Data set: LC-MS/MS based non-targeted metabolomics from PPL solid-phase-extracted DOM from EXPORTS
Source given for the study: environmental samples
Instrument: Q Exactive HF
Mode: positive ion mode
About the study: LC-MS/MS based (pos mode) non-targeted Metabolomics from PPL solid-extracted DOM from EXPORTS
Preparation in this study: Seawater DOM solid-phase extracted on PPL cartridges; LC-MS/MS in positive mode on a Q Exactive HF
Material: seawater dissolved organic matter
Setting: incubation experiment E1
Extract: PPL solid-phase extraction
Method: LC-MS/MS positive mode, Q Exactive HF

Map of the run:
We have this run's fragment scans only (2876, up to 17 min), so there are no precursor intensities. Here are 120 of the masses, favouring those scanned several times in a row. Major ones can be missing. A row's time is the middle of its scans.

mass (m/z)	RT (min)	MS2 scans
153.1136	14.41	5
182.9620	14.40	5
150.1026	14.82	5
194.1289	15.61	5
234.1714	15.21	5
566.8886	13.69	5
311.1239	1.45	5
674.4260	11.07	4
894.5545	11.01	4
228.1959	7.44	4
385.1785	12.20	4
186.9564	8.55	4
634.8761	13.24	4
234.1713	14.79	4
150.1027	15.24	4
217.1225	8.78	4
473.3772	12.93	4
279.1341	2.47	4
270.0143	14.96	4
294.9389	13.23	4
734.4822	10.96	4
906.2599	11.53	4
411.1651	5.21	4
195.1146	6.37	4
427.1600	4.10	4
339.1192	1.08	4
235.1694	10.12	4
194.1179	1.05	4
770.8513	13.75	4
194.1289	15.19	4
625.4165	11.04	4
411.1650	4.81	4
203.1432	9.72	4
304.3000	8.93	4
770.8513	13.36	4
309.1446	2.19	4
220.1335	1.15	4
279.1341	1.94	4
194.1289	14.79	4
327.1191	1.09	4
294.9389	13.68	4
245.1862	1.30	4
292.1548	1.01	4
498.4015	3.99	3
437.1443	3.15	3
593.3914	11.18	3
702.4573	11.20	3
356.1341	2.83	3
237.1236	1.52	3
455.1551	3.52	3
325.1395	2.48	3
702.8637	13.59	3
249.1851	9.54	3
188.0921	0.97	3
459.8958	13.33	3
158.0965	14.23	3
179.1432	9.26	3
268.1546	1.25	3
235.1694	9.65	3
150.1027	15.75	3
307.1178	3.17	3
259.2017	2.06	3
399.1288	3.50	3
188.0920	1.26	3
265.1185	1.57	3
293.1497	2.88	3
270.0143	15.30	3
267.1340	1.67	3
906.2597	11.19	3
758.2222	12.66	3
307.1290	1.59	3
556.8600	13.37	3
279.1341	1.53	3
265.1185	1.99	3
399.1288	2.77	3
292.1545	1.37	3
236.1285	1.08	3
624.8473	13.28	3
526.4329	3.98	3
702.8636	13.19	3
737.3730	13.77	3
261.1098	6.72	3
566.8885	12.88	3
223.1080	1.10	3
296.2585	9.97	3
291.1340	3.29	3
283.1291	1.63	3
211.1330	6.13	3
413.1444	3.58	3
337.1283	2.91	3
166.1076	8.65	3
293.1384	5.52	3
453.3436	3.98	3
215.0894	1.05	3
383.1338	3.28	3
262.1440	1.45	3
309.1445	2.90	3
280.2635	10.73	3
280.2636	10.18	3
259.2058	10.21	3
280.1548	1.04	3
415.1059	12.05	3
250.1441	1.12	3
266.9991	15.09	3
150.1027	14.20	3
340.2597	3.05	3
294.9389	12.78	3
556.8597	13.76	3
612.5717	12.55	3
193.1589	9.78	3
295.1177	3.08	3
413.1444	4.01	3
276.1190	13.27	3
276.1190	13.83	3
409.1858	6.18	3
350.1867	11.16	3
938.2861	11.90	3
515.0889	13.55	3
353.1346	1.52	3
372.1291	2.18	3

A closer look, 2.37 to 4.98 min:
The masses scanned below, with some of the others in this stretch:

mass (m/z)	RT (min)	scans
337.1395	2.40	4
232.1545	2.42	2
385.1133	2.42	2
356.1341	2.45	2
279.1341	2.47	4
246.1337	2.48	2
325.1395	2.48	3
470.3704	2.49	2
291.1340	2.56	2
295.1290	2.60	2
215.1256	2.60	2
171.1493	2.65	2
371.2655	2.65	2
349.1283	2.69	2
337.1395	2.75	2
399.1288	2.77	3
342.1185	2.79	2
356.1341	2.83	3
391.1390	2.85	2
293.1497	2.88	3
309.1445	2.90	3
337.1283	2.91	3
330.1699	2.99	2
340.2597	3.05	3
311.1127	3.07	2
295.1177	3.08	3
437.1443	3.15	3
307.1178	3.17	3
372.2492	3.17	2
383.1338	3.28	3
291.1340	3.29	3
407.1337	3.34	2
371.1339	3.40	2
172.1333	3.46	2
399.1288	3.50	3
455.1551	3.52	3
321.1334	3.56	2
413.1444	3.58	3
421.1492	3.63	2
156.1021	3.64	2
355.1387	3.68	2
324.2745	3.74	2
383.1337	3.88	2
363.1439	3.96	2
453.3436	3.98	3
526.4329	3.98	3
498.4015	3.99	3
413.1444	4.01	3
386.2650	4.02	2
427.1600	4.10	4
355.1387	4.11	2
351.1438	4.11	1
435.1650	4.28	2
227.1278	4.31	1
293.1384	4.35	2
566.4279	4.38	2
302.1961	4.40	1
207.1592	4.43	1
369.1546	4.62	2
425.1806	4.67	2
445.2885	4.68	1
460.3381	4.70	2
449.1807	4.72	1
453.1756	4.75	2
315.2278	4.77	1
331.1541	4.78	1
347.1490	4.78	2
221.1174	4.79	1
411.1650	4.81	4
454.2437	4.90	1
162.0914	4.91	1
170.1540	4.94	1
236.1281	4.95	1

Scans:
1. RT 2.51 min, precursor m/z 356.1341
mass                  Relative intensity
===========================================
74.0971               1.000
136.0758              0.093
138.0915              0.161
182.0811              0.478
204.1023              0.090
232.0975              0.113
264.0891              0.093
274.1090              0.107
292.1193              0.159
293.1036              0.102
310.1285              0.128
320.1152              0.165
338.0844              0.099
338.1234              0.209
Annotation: Likely formula C16H21NO8 ([M+H]+, ion C16H22NO8+). Estimated probability 0.84.
Peaks: 293.1036 = C15H17O6+ | 292.1193 = C15H18NO5+ | 274.1090 = C15H16NO4+ | 232.0975 = C13H14NO3+ | 204.1023 = C12H14NO2+ | 182.0811 = C9H12NO3+ | 138.0915 = C8H12NO+ | 136.0758 = C8H10NO+ | 74.0971 = C4H12N+

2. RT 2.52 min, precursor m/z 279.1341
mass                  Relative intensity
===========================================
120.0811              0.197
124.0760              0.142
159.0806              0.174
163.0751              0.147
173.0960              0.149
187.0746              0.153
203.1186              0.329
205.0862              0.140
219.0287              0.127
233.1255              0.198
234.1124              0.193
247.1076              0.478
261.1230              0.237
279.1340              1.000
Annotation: Best ion formula, uncertain: C14H19N2O4+. Estimated probability 0.83.
Candidates for C14H18N2O4 [M+H]+, with the chance of each: 0.14 Moskene, Cc1c([N+](=O)[O-])cc2c(c1[N+](=O)[O-])C(C)(C)CC2(C)C | 0.86 not listed
Peaks: 279.1340 = C14H19N2O4+ (precursor) | 234.1124 = C13H16NO3+ | 205.0862 = C12H13O3+ | 203.1186 = C12H15N2O+ | 173.0960 = C12H13O+ | 163.0751 = C10H11O2+ | 159.0806 = C11H11O+ | 124.0760 = C7H10NO+ | 120.0811 = C8H10N+

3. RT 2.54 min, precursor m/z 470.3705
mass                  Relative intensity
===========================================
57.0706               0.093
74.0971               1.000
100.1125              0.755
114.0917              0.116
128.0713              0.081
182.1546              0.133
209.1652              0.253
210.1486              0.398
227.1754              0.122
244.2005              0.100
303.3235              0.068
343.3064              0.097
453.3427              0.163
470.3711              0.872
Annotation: Likely formula C24H47N5O4 ([M+H]+, ion C24H48N5O4+). Estimated probability 0.87. Class: Carboxylic acids and derivatives.
Peaks: 470.3711 = C24H48N5O4+ (precursor) | 227.1754 = C12H23N2O2+ | 209.1652 = C12H21N2O+ | 182.1546 = C11H20NO+ | 128.0713 = C6H10NO2+ | 114.0917 = C6H12NO+ | 100.1125 = C6H14N+ | 74.0971 = C4H12N+ | 57.0706 = C4H9+

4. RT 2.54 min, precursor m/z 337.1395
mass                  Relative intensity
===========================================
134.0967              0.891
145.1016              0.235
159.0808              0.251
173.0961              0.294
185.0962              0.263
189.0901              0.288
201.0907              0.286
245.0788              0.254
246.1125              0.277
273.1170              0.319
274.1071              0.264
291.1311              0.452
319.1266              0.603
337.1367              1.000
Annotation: Fragments with one fitting formula: 145.1016 C11H13+, 134.0967 C9H12N+. No confident formula. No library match.

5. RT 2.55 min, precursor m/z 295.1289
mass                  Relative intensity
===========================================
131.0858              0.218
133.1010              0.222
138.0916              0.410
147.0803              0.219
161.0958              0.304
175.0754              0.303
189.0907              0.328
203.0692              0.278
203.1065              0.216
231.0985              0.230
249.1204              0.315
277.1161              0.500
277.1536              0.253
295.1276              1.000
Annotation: Fragments with one fitting formula: 138.0916 C8H12NO+, 131.0858 C10H11+. No confident formula. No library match.

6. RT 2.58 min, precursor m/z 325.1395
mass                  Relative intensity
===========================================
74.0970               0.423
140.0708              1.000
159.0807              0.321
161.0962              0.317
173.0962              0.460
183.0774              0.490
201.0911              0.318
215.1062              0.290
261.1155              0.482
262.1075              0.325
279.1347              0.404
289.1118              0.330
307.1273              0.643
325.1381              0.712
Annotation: Likely metal adduct ion. Estimated probability 0.54.

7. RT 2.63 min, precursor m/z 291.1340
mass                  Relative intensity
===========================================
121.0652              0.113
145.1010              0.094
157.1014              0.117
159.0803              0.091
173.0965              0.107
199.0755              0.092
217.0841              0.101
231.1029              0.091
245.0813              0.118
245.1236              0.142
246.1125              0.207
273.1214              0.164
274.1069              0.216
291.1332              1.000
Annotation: Mass differences fit CH3NO to 246.1125. Fragments with one fitting formula: 157.1014 C12H13+, 121.0652 C8H9O+. No confident formula. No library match.

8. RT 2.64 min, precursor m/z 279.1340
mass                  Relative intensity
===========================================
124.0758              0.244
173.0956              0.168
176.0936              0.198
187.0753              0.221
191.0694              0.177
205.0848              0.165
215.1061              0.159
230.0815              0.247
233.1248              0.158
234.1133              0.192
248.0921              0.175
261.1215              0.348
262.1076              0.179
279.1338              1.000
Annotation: Best ion formula, uncertain: C14H19N2O4+. Estimated probability 0.80.
Peaks: 279.1338 = C14H19N2O4+ (precursor) | 262.1076 = C14H16NO4+ | 248.0921 = C13H14NO4+ | 234.1133 = C13H16NO3+ | 230.0815 = C13H12NO3+ | 187.0753 = C12H11O2+ | 124.0758 = C7H10NO+

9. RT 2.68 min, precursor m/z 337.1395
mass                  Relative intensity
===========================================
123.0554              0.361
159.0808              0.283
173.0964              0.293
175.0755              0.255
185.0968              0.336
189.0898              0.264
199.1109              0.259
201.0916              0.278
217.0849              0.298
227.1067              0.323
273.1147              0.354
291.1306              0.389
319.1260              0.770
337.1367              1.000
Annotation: Fragments with one fitting formula: 173.0964 C12H13O+, 123.0554 C6H7N2O+. No confident formula. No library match.

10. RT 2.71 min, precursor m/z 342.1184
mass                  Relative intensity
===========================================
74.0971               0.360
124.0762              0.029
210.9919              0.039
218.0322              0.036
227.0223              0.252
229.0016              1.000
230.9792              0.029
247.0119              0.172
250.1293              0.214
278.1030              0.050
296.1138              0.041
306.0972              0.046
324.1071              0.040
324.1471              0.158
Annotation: Best ion formula, uncertain: C15H20NO8+.

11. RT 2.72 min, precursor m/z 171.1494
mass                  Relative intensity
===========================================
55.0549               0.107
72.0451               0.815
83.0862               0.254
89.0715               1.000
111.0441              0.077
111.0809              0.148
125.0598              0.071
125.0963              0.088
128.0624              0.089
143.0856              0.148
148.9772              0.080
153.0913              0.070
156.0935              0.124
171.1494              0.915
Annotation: Tentatively 3-Cyclohexyl-1,1-dimethylurea, CN(C)C(=O)NC1CCCCC1 (C9H18N2O, [M+H]+). Estimated probability 0.63.
Candidates for C9H18N2O [M+H]+, with the chance of each: 0.63 3-Cyclohexyl-1,1-dimethylurea, CN(C)C(=O)NC1CCCCC1 | 0.37 not listed
Peaks: 171.1494 = C9H19N2O+ (precursor) | 125.0963 = C8H13O+ | 111.0809 = C7H11O+ | 89.0715 = C3H9N2O+ | 83.0862 = C6H11+ | 72.0451 = C3H6NO+ | 55.0549 = C4H7+

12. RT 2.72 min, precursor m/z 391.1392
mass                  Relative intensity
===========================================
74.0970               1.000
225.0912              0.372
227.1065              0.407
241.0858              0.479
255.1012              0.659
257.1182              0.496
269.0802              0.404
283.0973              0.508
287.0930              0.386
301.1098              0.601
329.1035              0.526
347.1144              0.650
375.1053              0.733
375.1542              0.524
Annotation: Likely formula C20H22O8 ([M+H]+, ion C20H23O8+). Estimated probability 0.76.
Peaks: 347.1144 = C18H19O7+ | 329.1035 = C18H17O6+ | 287.0930 = C16H15O5+ | 283.0973 = C17H15O4+ | 257.1182 = C16H17O3+ | 227.1065 = C15H15O2+ | 225.0912 = C15H13O2+

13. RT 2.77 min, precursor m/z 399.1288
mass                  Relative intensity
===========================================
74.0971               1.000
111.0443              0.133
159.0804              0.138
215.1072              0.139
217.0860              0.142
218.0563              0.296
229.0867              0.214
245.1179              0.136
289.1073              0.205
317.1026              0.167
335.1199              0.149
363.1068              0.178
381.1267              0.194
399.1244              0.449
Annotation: Likely formula C18H22O10 ([M+H]+, ion C18H23O10+). A better scan would help confirm this. Estimated probability 0.71.
Peaks: 317.1026 = C17H17O6+ | 289.1073 = C16H17O5+ | 245.1179 = C15H17O3+ | 229.0867 = C14H13O3+ | 217.0860 = C13H13O3+ | 215.1072 = C14H15O2+ | 159.0804 = C11H11O+ | 111.0443 = C6H7O2+

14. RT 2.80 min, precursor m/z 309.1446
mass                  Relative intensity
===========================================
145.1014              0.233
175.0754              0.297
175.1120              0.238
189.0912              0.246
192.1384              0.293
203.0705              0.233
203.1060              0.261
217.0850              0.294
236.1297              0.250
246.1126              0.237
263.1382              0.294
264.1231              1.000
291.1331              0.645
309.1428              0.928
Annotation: Mass differences fit CH3NO to 264.1231. Fragments with one fitting formula: 145.1014 C11H13+. No confident formula. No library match.

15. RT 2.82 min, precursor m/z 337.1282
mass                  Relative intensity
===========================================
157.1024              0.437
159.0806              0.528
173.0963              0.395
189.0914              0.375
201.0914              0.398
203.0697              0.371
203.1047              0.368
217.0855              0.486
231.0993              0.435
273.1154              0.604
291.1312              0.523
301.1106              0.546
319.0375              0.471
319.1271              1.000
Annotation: Fragments with one fitting formula: 173.0963 C12H13O+, 159.0806 C11H11O+. No confident formula. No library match.

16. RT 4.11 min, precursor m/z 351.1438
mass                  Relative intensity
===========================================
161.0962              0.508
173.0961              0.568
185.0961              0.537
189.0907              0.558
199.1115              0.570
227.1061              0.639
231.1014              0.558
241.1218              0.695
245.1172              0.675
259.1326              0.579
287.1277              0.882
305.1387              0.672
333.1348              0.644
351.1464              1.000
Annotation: Likely formula C18H22O7 ([M+H]+, ion C18H23O7+). Estimated probability 0.85.
Peaks: 351.1464 = C18H23O7+ (precursor) | 333.1348 = C18H21O6+ | 305.1387 = C17H21O5+ | 245.1172 = C15H17O3+ | 231.1014 = C14H15O3+ | 199.1115 = C14H15O+ | 189.0907 = C12H13O2+ | 185.0961 = C13H13O+ | 173.0961 = C12H13O+ | 161.0962 = C11H13O+

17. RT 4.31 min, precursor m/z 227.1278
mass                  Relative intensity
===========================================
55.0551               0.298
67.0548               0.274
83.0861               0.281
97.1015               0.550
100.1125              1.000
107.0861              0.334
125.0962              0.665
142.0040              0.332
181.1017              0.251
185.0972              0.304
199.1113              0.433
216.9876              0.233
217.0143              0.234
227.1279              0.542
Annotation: Likely formula C12H18O4 ([M+H]+, ion C12H19O4+). Estimated probability 0.81.
Peaks: 227.1279 = C12H19O4+ (precursor) | 125.0962 = C8H13O+ | 107.0861 = C8H11+ | 97.1015 = C7H13+ | 83.0861 = C6H11+ | 67.0548 = C5H7+ | 55.0551 = C4H7+

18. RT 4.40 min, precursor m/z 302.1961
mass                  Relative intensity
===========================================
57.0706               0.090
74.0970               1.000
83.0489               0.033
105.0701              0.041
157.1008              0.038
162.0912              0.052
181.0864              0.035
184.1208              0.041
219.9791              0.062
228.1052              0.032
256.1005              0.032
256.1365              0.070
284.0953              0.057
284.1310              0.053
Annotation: Fragments with one fitting formula: 74.0970 C4H12N+. Tentative formulas, best first: C15H28NO5+, score 0.17. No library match.

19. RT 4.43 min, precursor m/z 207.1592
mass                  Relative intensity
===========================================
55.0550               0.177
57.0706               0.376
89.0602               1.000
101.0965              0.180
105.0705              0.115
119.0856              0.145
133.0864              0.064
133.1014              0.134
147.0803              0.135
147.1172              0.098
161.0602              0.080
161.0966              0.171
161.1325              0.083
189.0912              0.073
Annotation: Likely Triethylene glycol monobutyl ether, CCCCOCCOCCOCCO or a close isomer (C10H22O4, [M+H]+). Estimated probability 0.73. Class: Organooxygen compounds.
Candidates for C10H22O4 [M+H]+, with the chance of each: 0.36 Triethylene glycol monobutyl ether, CCCCOCCOCCOCCO | 0.64 not listed
Peaks: 133.0864 = C6H13O3+ | 119.0856 = C9H11+ | 105.0705 = C8H9+ | 101.0965 = C6H13O+ | 89.0602 = C4H9O2+ | 57.0706 = C4H9+ | 55.0550 = C4H7+

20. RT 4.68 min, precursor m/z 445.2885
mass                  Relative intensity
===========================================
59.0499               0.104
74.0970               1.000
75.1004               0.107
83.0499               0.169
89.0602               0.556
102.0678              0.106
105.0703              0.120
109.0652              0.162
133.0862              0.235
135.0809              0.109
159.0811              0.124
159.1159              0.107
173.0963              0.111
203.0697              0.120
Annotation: Fragments with one fitting formula: 173.0963 C12H13O+, 135.0809 C9H11O+, 133.0862 C6H13O3+, 109.0652 C7H9O+, 105.0703 C8H9+, 89.0602 C4H9O2+, 83.0499 C5H7O+, 74.0970 C4H12N+. No confident formula. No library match.

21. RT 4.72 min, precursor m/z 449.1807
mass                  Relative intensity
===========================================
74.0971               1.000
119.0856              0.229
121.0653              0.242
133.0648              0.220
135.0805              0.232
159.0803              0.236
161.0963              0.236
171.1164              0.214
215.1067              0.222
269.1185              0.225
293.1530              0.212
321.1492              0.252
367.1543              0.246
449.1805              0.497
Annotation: Best ion formula, uncertain: C23H29O9+. Estimated probability 0.84.
Peaks: 449.1805 = C23H29O9+ (precursor) | 367.1543 = C22H23O5+ | 321.1492 = C21H21O3+ | 269.1185 = C17H17O3+ | 215.1067 = C14H15O2+ | 161.0963 = C11H13O+ | 159.0803 = C11H11O+ | 135.0805 = C9H11O+ | 133.0648 = C9H9O+ | 121.0653 = C8H9O+ | 119.0856 = C9H11+

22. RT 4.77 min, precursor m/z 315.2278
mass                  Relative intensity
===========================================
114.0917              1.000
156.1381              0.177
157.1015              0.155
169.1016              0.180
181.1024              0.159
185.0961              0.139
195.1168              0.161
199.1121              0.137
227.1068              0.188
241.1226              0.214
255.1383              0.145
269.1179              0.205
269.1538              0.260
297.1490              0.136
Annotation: Likely formula C16H30N2O4 ([M+H]+, ion C16H31N2O4+). Some main peaks are unassigned, so the spectrum may be mixed.

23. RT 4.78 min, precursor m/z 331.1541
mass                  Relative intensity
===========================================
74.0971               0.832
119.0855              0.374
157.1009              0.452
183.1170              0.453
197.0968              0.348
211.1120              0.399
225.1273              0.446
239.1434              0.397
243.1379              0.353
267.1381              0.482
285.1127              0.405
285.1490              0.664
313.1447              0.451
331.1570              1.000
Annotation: Likely formula C19H22O5 ([M+H]+, ion C19H23O5+). Estimated probability 0.85.
Peaks: 331.1570 = C19H23O5+ (precursor) | 313.1447 = C19H21O4+ | 285.1490 = C18H21O3+ | 285.1127 = C17H17O4+ | 267.1381 = C18H19O2+ | 243.1379 = C16H19O2+ | 239.1434 = C17H19O+ | 225.1273 = C16H17O+ | 211.1120 = C15H15O+ | 197.0968 = C14H13O+ | 183.1170 = C14H15+ | 157.1009 = C12H13+ | 119.0855 = C9H11+

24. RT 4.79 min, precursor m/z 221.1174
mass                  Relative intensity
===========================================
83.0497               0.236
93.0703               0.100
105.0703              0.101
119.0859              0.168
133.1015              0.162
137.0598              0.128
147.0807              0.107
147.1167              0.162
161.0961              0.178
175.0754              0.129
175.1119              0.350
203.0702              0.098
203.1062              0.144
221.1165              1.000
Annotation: Mass differences fit CH2O2 to 175.1119, C2H6O to 175.0754, C2H4O2 to 161.0961, C2H2O3 to 147.1167. Fragments with one fitting formula: 147.0807 C10H11O+, 133.1015 C10H13+, 119.0859 C9H11+, 105.0703 C8H9+, 93.0703 C7H9+, 83.0497 C5H7O+. No confident formula. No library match.

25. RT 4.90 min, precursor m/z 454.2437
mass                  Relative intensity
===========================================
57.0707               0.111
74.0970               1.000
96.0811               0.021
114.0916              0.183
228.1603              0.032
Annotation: Fragments with one fitting formula: 114.0916 C6H12NO+, 74.0970 C4H12N+. Tentative formulas, best first: C23H36NO8+, score 0.69. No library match.

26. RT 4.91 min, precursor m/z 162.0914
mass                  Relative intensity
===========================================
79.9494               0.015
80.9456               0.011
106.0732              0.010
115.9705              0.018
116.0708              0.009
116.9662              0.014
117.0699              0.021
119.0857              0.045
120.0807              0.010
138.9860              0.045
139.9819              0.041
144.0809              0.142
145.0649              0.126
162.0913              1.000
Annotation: Likely formula C10H11NO ([M+H]+, ion C10H12NO+). Estimated probability 0.78.
Peaks: 162.0913 = C10H12NO+ (precursor) | 145.0649 = C10H9O+ | 144.0809 = C10H10N+ | 120.0807 = C8H10N+ | 119.0857 = C9H11+ | 117.0699 = C9H9+

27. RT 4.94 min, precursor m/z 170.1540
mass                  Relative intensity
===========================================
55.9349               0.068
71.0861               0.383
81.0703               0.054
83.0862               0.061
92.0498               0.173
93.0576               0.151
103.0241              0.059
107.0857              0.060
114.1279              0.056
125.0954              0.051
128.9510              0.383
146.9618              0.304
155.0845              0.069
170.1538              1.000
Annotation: Composition C10H20NO+; not identified further. May be an in-source fragment.

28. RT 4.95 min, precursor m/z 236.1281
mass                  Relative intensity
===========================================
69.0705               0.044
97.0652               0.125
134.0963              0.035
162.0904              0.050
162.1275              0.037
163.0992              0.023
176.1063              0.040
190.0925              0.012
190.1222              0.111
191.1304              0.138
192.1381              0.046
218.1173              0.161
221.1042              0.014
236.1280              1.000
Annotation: Composition C13H18NO3+; not identified further. Estimated probability 1.00.
Peaks: 236.1280 = C13H18NO3+ (precursor) | 192.1381 = C12H18NO+ | 191.1304 = C12H17NO+• | 163.0992 = C10H13NO+• | 162.1275 = C11H16N+ | 134.0963 = C9H12N+ | 97.0652 = C6H9O+ | 69.0705 = C5H9+

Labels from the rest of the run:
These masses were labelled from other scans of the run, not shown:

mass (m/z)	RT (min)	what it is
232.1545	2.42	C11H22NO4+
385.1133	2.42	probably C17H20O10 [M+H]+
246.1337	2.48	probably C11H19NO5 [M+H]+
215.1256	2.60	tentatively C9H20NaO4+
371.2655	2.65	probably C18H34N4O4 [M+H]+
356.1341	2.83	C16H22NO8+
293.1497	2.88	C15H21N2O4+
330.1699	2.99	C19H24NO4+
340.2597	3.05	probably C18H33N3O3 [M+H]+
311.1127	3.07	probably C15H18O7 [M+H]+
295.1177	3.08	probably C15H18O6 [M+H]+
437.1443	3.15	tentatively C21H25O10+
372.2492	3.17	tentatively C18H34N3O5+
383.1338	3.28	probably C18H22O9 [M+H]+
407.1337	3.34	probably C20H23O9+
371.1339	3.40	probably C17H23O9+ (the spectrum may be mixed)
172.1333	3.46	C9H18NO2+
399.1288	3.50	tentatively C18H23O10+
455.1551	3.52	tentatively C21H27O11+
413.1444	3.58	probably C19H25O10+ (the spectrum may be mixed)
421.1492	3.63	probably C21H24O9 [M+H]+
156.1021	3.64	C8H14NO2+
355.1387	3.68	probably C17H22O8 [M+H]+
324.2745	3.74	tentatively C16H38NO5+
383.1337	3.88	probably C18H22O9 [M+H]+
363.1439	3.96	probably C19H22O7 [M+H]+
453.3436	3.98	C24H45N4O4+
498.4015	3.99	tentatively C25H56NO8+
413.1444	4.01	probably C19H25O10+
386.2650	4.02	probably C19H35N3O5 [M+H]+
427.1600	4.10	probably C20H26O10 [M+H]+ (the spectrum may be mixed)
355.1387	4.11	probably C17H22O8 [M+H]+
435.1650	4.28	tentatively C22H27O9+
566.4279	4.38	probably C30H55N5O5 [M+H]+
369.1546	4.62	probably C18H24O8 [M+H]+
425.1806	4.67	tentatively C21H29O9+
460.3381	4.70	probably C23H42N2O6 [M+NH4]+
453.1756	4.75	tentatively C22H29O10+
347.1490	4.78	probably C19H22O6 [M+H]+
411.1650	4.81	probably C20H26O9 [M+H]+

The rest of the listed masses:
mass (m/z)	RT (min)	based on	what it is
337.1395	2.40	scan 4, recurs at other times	unknown (perhaps background, or a peak's tail)
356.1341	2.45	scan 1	probably C16H21NO8 [M+H]+
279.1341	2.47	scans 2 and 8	tentatively C14H19N2O4+
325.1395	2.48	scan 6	probably a metal adduct ion
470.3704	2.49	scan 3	probably C24H47N5O4 [M+H]+
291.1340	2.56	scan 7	unknown
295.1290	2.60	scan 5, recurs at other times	unknown (perhaps background, or a peak's tail)
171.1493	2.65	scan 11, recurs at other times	tentatively 3-Cyclohexyl-1,1-dimethylurea, C9H18N2O [M+H]+ (perhaps background, or a peak's tail)
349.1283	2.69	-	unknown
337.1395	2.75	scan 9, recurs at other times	unknown (perhaps background, or a peak's tail)
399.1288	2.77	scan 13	probably C18H22O10 [M+H]+
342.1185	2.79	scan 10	tentatively C15H20NO8+
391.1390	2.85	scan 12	probably C20H22O8 [M+H]+
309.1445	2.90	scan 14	unknown
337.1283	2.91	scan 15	unknown
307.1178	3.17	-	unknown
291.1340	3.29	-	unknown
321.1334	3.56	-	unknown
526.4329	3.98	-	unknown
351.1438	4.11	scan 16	probably C18H22O7 [M+H]+
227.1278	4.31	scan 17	probably C12H18O4 [M+H]+
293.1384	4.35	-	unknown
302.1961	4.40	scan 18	unknown
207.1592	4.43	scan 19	likely Triethylene glycol monobutyl ether or an isomer, C10H22O4 [M+H]+, usually a lab contaminant
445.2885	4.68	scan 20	unknown
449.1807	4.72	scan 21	tentatively C23H29O9+
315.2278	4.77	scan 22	probably C16H30N2O4 [M+H]+ (the spectrum may be mixed)
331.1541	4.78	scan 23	probably C19H22O5 [M+H]+
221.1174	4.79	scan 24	unknown
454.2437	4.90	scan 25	unknown
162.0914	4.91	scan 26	probably C10H11NO [M+H]+
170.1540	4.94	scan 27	probably C10H20NO+
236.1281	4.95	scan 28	C13H18NO3+